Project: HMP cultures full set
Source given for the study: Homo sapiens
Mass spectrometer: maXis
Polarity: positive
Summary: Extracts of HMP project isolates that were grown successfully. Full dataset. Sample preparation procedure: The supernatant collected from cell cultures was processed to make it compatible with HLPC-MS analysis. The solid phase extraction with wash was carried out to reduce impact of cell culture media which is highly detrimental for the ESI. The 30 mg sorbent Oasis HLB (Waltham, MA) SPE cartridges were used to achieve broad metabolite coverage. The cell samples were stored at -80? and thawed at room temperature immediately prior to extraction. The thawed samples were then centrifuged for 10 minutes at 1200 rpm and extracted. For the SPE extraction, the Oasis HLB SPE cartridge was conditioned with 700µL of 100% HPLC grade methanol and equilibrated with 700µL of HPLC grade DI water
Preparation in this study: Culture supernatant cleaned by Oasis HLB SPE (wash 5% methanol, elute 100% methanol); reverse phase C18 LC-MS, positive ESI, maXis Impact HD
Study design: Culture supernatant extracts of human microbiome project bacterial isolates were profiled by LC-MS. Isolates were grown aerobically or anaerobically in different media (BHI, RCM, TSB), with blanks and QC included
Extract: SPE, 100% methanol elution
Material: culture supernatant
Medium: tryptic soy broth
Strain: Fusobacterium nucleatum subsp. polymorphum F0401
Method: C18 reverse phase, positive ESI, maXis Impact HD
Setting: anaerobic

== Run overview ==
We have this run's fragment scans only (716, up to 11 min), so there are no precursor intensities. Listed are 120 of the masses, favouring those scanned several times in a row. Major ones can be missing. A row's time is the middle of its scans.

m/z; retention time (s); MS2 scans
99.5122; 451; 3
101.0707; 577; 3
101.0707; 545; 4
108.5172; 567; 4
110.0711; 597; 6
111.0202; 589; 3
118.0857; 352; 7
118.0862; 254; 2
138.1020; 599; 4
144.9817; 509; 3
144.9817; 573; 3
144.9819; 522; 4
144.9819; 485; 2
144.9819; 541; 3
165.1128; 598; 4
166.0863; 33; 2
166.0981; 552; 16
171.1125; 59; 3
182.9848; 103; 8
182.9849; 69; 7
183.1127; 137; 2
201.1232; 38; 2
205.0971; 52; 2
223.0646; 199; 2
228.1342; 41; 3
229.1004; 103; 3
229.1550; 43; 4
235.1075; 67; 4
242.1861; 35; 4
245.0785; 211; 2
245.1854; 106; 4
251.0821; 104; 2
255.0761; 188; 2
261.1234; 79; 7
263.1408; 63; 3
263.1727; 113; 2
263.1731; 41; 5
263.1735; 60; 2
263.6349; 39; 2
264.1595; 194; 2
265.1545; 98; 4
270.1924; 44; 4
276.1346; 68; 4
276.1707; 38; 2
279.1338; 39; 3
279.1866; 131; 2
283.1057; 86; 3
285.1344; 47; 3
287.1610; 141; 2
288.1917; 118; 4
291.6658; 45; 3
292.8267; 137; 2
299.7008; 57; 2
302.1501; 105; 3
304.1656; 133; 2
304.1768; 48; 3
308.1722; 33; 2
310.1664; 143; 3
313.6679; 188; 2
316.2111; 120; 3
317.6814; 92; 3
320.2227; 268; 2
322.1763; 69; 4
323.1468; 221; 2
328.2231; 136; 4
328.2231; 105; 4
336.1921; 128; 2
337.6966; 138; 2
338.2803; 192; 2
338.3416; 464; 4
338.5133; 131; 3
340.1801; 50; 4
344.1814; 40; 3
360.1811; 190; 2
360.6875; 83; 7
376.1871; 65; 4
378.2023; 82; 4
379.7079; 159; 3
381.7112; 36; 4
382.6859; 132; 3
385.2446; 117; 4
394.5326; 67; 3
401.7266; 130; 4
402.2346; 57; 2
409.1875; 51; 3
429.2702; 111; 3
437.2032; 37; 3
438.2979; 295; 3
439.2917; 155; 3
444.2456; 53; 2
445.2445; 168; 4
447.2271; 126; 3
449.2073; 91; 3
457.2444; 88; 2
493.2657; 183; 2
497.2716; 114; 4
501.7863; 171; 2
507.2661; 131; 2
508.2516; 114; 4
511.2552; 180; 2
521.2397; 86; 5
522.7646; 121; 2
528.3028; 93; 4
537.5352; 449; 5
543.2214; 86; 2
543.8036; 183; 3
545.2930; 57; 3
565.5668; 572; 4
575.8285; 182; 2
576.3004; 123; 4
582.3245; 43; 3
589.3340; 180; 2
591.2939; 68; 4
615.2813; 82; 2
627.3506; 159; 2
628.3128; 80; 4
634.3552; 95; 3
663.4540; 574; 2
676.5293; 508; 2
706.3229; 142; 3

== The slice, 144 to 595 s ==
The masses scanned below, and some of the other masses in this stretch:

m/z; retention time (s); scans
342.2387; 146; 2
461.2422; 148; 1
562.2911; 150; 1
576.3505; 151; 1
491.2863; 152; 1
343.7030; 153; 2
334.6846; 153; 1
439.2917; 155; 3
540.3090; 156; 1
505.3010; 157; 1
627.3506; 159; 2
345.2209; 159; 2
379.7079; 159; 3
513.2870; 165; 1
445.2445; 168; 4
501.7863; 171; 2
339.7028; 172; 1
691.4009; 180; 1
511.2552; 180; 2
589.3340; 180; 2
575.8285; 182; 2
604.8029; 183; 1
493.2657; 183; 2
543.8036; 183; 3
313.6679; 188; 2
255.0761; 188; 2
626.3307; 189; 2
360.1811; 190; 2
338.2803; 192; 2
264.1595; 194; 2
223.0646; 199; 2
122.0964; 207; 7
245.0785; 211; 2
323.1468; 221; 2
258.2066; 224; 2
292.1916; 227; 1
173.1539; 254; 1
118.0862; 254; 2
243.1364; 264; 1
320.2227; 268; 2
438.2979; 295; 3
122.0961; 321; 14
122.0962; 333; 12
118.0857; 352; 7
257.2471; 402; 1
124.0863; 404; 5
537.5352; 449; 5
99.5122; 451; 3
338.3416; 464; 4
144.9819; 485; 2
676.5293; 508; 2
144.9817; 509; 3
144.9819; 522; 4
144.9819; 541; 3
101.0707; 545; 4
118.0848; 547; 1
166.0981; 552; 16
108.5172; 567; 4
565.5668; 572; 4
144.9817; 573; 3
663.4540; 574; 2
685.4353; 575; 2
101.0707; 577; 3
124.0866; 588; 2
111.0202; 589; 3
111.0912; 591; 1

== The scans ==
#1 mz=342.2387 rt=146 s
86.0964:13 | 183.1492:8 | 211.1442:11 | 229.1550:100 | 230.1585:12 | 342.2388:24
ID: diprotin A, C17H31N3O4, [M+H]+, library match (level 2). SMILES C1CCN(C(=O)C(N)C(C)CC)C1C(=O)NC(C(=O)O)C(C)CC Isomers are not excluded. (Carboxylic acids and derivatives).
Assigned peaks: 342.2388 C17H32N3O4+ precursor | 229.1550 C11H21N2O3+ | 211.1442 C11H19N2O2+ | 183.1492 C10H19N2O+ | 86.0964 C5H12N+

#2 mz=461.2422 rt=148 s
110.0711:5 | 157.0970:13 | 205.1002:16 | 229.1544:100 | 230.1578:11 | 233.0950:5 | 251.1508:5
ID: The ion is C20H37N4O6S+. Class: Carboxylic acids and derivatives.
Assigned peaks: 229.1544 C11H21N2O3+ | 157.0970 C7H13N2O2+ | 110.0711 C5H8N3+

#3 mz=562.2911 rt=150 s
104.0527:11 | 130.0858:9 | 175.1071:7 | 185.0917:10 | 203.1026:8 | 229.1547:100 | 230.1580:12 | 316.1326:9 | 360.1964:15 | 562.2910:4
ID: C24H44N5O8S+; most likely C24H43N5O8S as [M+H]+. No structure assigned.
Assigned peaks: 562.2910 C24H44N5O8S+ precursor | 316.1326 C13H22N3O4S+ | 229.1547 C11H21N2O3+ | 203.1026 C8H15N2O4+ | 185.0917 C8H13N2O3+ | 175.1071 C7H15N2O3+ | 130.0858 C6H12NO2+ | 104.0527 C4H10NS+

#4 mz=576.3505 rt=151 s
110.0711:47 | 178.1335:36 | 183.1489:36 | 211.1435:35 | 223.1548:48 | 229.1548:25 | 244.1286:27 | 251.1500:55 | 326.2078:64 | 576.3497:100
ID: C28H46N7O6+; most likely C28H45N7O6 as [M+H]+. No structure assigned. Class: Polypeptides.
Chance of each structure for C28H45N7O6 [M+H]+: CC(C)CC(NC(=O)C1CCCN1C(=O)C(CC(C)C)NC(=O)C(N)Cc1cnc[nH]1)C(=O)N1CCCC1C(=O)O (0.13) | CCC(C)C(NC(=O)C1CCCN1C(=O)C(NC(=O)C(N)Cc1cnc[nH]1)C(C)CC)C(=O)N1CCCC1C(=O)O (in silico) (0.04) | CCC(C)C(NC(=O)C(N)Cc1cnc[nH]1)C(=O)N1CCCC1C(=O)NC(CC(C)C)C(=O)N1CCCC1C(=O)O (in silico) (0.03) | something else (0.80)
Assigned peaks: 576.3497 C28H46N7O6+ precursor | 229.1548 C11H21N2O3+ | 211.1435 C11H19N2O2+ | 183.1489 C10H19N2O+ | 178.1335 C10H16N3+ | 110.0711 C5H8N3+

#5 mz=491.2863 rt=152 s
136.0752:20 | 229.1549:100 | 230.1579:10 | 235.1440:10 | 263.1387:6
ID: The ion is C25H39N4O6+. Class: Carboxylic acids and derivatives.
Assigned peaks: 263.1387 C14H19N2O3+ | 235.1440 C13H19N2O2+ | 229.1549 C11H21N2O3+ | 136.0752 C8H10NO+

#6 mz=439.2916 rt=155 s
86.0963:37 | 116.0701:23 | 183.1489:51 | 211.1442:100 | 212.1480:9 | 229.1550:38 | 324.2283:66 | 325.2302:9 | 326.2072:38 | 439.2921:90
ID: C22H39N4O5+; most likely C22H38N4O5 as [M+H]+. No structure assigned. Class: Polypeptides.
Chance of each structure for C22H38N4O5 [M+H]+: CC(C)CC(N)C(=O)N1CCCC1C(=O)NC(CC(C)C)C(=O)N1CCCC1C(=O)O (in silico) (0.07) | CCC(C)C(N)C(=O)N1CCCC1C(=O)NC(CC(C)C)C(=O)N1CCCC1C(=O)O (in silico) (0.04) | CCC(C)C(NC(=O)C1CCCN1C(=O)C(N)CC(C)C)C(=O)N1CCCC1C(=O)O (in silico) (0.03) | something else (0.86)
Assigned peaks: 439.2921 C22H39N4O5+ precursor | 326.2072 C16H28N3O4+ | 324.2283 C17H30N3O3+ | 229.1550 C11H21N2O3+ | 211.1442 C11H19N2O2+ | 183.1489 C10H19N2O+ | 116.0701 C5H10NO2+ | 86.0963 C5H12N+

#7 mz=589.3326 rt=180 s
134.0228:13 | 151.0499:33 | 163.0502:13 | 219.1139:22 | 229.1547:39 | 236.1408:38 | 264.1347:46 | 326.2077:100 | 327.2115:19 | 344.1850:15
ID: C29H45N6O7+; most likely C29H44N6O7 as [M+H]+. No structure assigned.
Assigned peaks: 344.1850 C20H26NO4+ | 326.2077 C16H28N3O4+ | 236.1408 C14H20O3+• | 229.1547 C11H21N2O3+ | 163.0502 C8H7N2O2+ | 151.0499 C7H7N2O2+ | 134.0228 C7H4NO2+

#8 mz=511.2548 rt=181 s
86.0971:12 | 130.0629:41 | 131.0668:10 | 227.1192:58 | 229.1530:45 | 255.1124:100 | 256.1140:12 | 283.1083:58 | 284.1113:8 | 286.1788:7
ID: C27H35N4O6+; most likely C27H34N4O6 as [M+H]+. No structure assigned.
Assigned peaks: 286.1788 C18H24NO2+ | 283.1083 C16H15N2O3+ | 255.1124 C15H15N2O2+ | 229.1530 C11H21N2O3+ | 86.0971 C5H12N+

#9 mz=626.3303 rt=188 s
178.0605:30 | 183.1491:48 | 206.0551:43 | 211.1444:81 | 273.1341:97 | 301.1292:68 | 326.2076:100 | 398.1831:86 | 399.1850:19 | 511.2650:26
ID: C31H44N7O7+; most likely C31H43N7O7 as [M+H]+. No structure assigned. Class: Carboxylic acids and derivatives.
Assigned peaks: 398.1831 C20H24N5O4+ | 211.1444 C11H19N2O2+ | 206.0551 C9H8N3O3+ | 183.1491 C10H19N2O+ | 178.0605 C8H8N3O2+

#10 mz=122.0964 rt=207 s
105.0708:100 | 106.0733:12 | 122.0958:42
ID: The ion is C8H12N+. Class: Benzene and substituted derivatives.
Assigned peaks: 122.0958 C8H12N+ precursor | 105.0708 C8H9+ loss of NH3

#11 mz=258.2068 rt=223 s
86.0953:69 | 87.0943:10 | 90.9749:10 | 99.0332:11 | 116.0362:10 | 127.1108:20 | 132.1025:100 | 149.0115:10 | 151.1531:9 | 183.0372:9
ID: C14H28NO3+; most likely C14H27NO3 as [M+H]+. No structure assigned. Class: Carboxylic acids and derivatives.
Chance of each structure for C14H27NO3 [M+H]+: Leu-C8:0, CCCCCCCC(=O)NC(CC(C)C)C(=O)O (0.14) | 2-(octanoylamino)hexanoic acid, CCCCCCCC(=O)NC(CCCC)C(=O)O (0.07) | 2-(6-methylheptanoylamino)hexanoic acid, CCCCC(NC(=O)CCCCC(C)C)C(=O)O (0.03) | something else (0.76)
Assigned peaks: 132.1025 C6H14NO2+ | 127.1108 C8H15O+ | 86.0953 C5H12N+

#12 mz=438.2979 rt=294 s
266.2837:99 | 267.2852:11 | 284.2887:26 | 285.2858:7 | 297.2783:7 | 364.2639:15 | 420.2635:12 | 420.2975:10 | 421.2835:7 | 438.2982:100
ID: The ion is C21H45NO6P+.
Assigned peaks: 438.2982 C21H45NO6P+ precursor | 297.2783 C19H37O2+ | 266.2837 C18H36N+

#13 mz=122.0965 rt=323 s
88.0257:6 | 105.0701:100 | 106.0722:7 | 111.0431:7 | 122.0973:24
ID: The ion is C8H12N+.
Assigned peaks: 122.0973 C8H12N+ precursor | 105.0701 C8H9+ loss of NH3

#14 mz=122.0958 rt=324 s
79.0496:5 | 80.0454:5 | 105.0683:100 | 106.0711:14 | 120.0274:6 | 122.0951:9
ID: The ion is C8H12N+.
Assigned peaks: 122.0951 C8H12N+ precursor | 105.0683 C8H9+ loss of NH3

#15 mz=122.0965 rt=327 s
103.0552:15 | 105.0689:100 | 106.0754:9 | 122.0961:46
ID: The ion is C8H12N+. Class: Benzene and substituted derivatives.
Assigned peaks: 122.0961 C8H12N+ precursor | 105.0689 C8H9+ loss of NH3

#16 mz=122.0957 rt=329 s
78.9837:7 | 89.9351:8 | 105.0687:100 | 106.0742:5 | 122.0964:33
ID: The ion is C8H12N+.
Assigned peaks: 122.0964 C8H12N+ precursor | 105.0687 C8H9+ loss of NH3

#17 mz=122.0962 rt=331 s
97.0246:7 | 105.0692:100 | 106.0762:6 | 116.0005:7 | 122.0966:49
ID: The ion is C8H12N+.
Assigned peaks: 122.0966 C8H12N+ precursor | 105.0692 C8H9+ loss of NH3

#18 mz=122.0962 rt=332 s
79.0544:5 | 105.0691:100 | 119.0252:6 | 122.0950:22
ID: The ion is C8H12N+. Class: Benzene and substituted derivatives.
Assigned peaks: 122.0950 C8H12N+ precursor | 105.0691 C8H9+ loss of NH3 | 79.0544 C6H7+ loss of C2H5N

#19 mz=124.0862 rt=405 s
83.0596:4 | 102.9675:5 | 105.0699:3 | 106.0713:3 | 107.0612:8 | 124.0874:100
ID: The ion is C6H10N3+.
Assigned peaks: 124.0874 C6H10N3+ precursor | 107.0612 C6H7N2+ loss of NH3 | 83.0596 C4H7N2+ loss of C2H3N

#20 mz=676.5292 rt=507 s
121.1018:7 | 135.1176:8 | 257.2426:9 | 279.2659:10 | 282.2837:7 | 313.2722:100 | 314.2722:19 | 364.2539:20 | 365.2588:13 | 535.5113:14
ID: The ion is C37H75NO7P+. Class: Glycerophospholipids.
Assigned peaks: 313.2722 C19H37O3+ | 279.2659 C19H35O+ | 135.1176 C10H15+ | 121.1018 C9H13+

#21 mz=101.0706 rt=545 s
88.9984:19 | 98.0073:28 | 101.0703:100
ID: Tentative composition C4H9N2O+. This scan alone may not settle the call.

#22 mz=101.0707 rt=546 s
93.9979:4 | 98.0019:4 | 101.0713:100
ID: Tentative composition C4H9N2O+. This scan alone may not settle the call.

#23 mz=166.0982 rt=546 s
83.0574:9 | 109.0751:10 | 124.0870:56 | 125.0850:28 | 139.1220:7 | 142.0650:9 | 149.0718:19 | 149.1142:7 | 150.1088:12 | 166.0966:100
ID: Tentative composition C8H12N3O+. This scan alone may not settle the call.

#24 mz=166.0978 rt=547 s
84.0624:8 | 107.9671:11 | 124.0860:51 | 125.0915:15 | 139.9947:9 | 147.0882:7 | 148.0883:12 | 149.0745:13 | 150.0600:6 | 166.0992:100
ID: Candidate ion formulas, none certain: C8H12N3O+ 0.66. If right, neutral C8H11N3O, [M+H]+. Neutral losses: C2H2O to 124.0860.

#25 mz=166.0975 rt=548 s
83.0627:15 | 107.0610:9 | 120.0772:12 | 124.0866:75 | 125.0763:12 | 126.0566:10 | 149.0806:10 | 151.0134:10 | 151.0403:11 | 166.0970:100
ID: The ion is C8H12N3O+. This scan alone may not settle the call.

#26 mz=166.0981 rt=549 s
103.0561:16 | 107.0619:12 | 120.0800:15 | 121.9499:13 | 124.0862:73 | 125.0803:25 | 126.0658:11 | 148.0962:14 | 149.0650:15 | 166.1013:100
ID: Neutral losses: C2H2O to 124.0862. Fragments with one fitting formula: 120.0800 C8H10N+. Possible markers: 120.0800 (phenylalanine immonium).

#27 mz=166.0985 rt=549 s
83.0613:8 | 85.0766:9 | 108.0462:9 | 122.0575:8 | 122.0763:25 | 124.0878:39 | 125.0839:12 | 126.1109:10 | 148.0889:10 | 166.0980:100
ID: The ion is C8H12N3O+. This scan alone may not settle the call.

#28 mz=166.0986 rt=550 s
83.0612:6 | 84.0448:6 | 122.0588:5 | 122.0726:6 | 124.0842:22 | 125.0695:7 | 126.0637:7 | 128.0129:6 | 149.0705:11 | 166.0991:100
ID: Fragments with one fitting formula: 84.0448 C4H6NO+, 83.0612 C4H7N2+. Possible markers: 84.0448 (glutamate or glutamine fragment).

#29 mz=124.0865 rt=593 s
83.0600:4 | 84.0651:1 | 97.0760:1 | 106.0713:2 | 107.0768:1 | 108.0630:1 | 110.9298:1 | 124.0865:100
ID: The ion is C6H10N3+.
Assigned peaks: 124.0865 C6H10N3+ precursor | 97.0760 C5H9N2+ loss of HCN | 83.0600 C4H7N2+ loss of C2H3N

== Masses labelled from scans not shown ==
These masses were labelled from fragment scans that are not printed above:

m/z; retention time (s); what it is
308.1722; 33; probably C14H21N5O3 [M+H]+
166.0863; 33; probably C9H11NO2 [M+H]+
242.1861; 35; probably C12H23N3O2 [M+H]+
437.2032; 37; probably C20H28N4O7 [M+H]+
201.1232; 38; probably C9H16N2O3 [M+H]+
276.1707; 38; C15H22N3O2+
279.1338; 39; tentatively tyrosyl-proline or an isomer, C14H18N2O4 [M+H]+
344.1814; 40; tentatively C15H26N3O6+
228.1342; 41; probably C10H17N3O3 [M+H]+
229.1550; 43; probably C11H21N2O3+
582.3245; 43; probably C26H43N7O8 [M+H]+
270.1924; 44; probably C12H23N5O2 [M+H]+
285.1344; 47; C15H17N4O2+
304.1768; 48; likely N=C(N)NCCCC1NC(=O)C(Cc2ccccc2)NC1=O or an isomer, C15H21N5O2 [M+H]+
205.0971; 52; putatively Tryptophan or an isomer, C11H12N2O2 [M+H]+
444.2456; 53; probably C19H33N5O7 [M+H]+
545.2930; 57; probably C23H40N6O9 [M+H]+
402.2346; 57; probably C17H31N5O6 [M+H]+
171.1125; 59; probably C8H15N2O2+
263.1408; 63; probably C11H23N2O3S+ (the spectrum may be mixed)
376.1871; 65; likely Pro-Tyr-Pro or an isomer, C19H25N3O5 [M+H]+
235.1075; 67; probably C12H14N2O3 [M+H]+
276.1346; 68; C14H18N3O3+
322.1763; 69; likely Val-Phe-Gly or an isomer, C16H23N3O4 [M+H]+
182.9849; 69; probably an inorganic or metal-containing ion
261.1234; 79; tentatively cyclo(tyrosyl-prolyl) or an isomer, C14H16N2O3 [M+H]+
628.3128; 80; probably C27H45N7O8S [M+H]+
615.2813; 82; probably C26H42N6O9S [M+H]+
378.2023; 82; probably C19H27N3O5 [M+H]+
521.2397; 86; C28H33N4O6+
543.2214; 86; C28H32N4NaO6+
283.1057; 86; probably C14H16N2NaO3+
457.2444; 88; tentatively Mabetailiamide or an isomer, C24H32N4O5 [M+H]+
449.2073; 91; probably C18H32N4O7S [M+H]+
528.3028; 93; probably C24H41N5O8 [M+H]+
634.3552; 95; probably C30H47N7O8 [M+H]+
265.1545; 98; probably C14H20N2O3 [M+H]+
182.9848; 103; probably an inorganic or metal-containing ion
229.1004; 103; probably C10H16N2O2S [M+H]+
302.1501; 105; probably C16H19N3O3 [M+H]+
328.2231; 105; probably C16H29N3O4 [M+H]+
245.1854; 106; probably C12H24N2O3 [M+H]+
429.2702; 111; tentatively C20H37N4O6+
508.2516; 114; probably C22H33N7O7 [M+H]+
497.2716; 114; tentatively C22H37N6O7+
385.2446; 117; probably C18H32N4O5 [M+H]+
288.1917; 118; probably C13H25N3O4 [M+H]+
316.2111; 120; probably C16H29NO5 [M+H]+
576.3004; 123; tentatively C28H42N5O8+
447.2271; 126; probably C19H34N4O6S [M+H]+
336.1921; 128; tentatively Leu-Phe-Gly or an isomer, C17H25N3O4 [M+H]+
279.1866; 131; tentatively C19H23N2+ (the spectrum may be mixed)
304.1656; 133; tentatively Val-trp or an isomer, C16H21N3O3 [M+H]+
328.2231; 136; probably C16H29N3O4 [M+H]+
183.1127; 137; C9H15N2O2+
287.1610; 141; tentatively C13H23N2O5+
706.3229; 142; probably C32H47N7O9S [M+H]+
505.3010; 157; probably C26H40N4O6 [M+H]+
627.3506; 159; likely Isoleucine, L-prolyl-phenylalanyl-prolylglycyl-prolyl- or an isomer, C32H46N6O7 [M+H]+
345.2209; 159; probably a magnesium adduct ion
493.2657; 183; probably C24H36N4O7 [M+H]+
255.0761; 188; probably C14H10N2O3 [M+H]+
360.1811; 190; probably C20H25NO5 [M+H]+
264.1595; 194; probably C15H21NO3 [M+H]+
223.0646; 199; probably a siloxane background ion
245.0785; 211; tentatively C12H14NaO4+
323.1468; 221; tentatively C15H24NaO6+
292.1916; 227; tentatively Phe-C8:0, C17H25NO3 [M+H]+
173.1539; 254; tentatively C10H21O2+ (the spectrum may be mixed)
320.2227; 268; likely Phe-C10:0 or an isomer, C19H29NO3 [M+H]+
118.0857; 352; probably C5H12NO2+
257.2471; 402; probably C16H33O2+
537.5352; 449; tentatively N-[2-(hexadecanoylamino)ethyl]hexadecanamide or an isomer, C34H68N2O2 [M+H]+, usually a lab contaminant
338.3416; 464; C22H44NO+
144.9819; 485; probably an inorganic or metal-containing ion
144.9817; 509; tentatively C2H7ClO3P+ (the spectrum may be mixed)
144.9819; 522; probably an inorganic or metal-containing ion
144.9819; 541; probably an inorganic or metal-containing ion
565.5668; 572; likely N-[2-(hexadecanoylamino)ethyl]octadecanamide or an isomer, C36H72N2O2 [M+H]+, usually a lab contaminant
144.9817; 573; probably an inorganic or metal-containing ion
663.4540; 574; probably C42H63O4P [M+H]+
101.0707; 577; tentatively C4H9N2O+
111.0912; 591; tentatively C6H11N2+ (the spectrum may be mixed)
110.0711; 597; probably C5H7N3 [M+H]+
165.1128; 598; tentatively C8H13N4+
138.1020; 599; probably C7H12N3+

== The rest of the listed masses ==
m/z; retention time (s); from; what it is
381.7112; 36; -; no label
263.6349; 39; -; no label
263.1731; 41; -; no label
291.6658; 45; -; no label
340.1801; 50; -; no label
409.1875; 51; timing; probably [2M+H]+ of the molecule that gives 205.0971 (putatively Tryptophan or an isomer)
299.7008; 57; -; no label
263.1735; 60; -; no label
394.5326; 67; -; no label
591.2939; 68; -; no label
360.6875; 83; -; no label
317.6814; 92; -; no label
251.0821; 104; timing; probably [M+Na]+ of the molecule that gives 229.1004 (C10H16N2O2S)
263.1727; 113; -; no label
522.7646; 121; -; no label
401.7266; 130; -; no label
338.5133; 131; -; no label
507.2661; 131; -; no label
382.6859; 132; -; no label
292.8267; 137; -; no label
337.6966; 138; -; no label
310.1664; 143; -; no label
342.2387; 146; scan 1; putatively diprotin A or an isomer, C17H31N3O4 [M+H]+
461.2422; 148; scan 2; C20H37N4O6S+
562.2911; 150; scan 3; probably C24H43N5O8S [M+H]+
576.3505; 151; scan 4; probably C28H45N7O6 [M+H]+
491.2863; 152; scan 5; C25H39N4O6+
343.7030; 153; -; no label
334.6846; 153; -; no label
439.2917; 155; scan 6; probably C22H38N4O5 [M+H]+
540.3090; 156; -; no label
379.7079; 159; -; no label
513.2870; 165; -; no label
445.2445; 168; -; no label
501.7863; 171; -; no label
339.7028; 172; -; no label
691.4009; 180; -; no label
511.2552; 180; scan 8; probably C27H34N4O6 [M+H]+
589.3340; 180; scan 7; probably C29H44N6O7 [M+H]+
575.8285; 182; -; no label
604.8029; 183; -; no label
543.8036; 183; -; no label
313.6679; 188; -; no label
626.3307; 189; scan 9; probably C31H43N7O7 [M+H]+
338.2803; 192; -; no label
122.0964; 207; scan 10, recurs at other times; C8H12N+ (perhaps background, or a peak's tail)
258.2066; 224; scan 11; probably C14H27NO3 [M+H]+
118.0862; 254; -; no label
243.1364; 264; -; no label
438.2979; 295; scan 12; C21H45NO6P+
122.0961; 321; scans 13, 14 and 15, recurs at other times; C8H12N+ (perhaps background, or a peak's tail)
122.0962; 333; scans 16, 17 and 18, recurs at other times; C8H12N+ (perhaps background, or a peak's tail)
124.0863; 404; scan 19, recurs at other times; C6H10N3+ (perhaps background, or a peak's tail)
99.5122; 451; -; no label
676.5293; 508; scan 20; C37H75NO7P+
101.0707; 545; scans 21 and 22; tentatively C4H9N2O+
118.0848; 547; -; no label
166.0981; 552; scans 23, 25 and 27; tentatively C8H12N3O+
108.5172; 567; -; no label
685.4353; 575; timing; probably [M+Na]+ of the molecule that gives 663.4540 (C42H63O4P)
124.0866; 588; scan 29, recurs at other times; C6H10N3+ (perhaps background, or a peak's tail)
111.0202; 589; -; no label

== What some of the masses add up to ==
- At 52 s, 2 masses probably come from one molecule, putatively Tryptophan or an isomer (C11H12N2O2): 205.0971 [M+H]+ and 409.1875 [2M+H]+.
- At 103 s, 2 masses probably come from one molecule, C10H16N2O2S: 229.1004 [M+H]+ and 251.0821 [M+Na]+.
- At 574 s, 2 masses probably come from one molecule, C42H63O4P: 663.4540 [M+H]+ and 685.4353 [M+Na]+.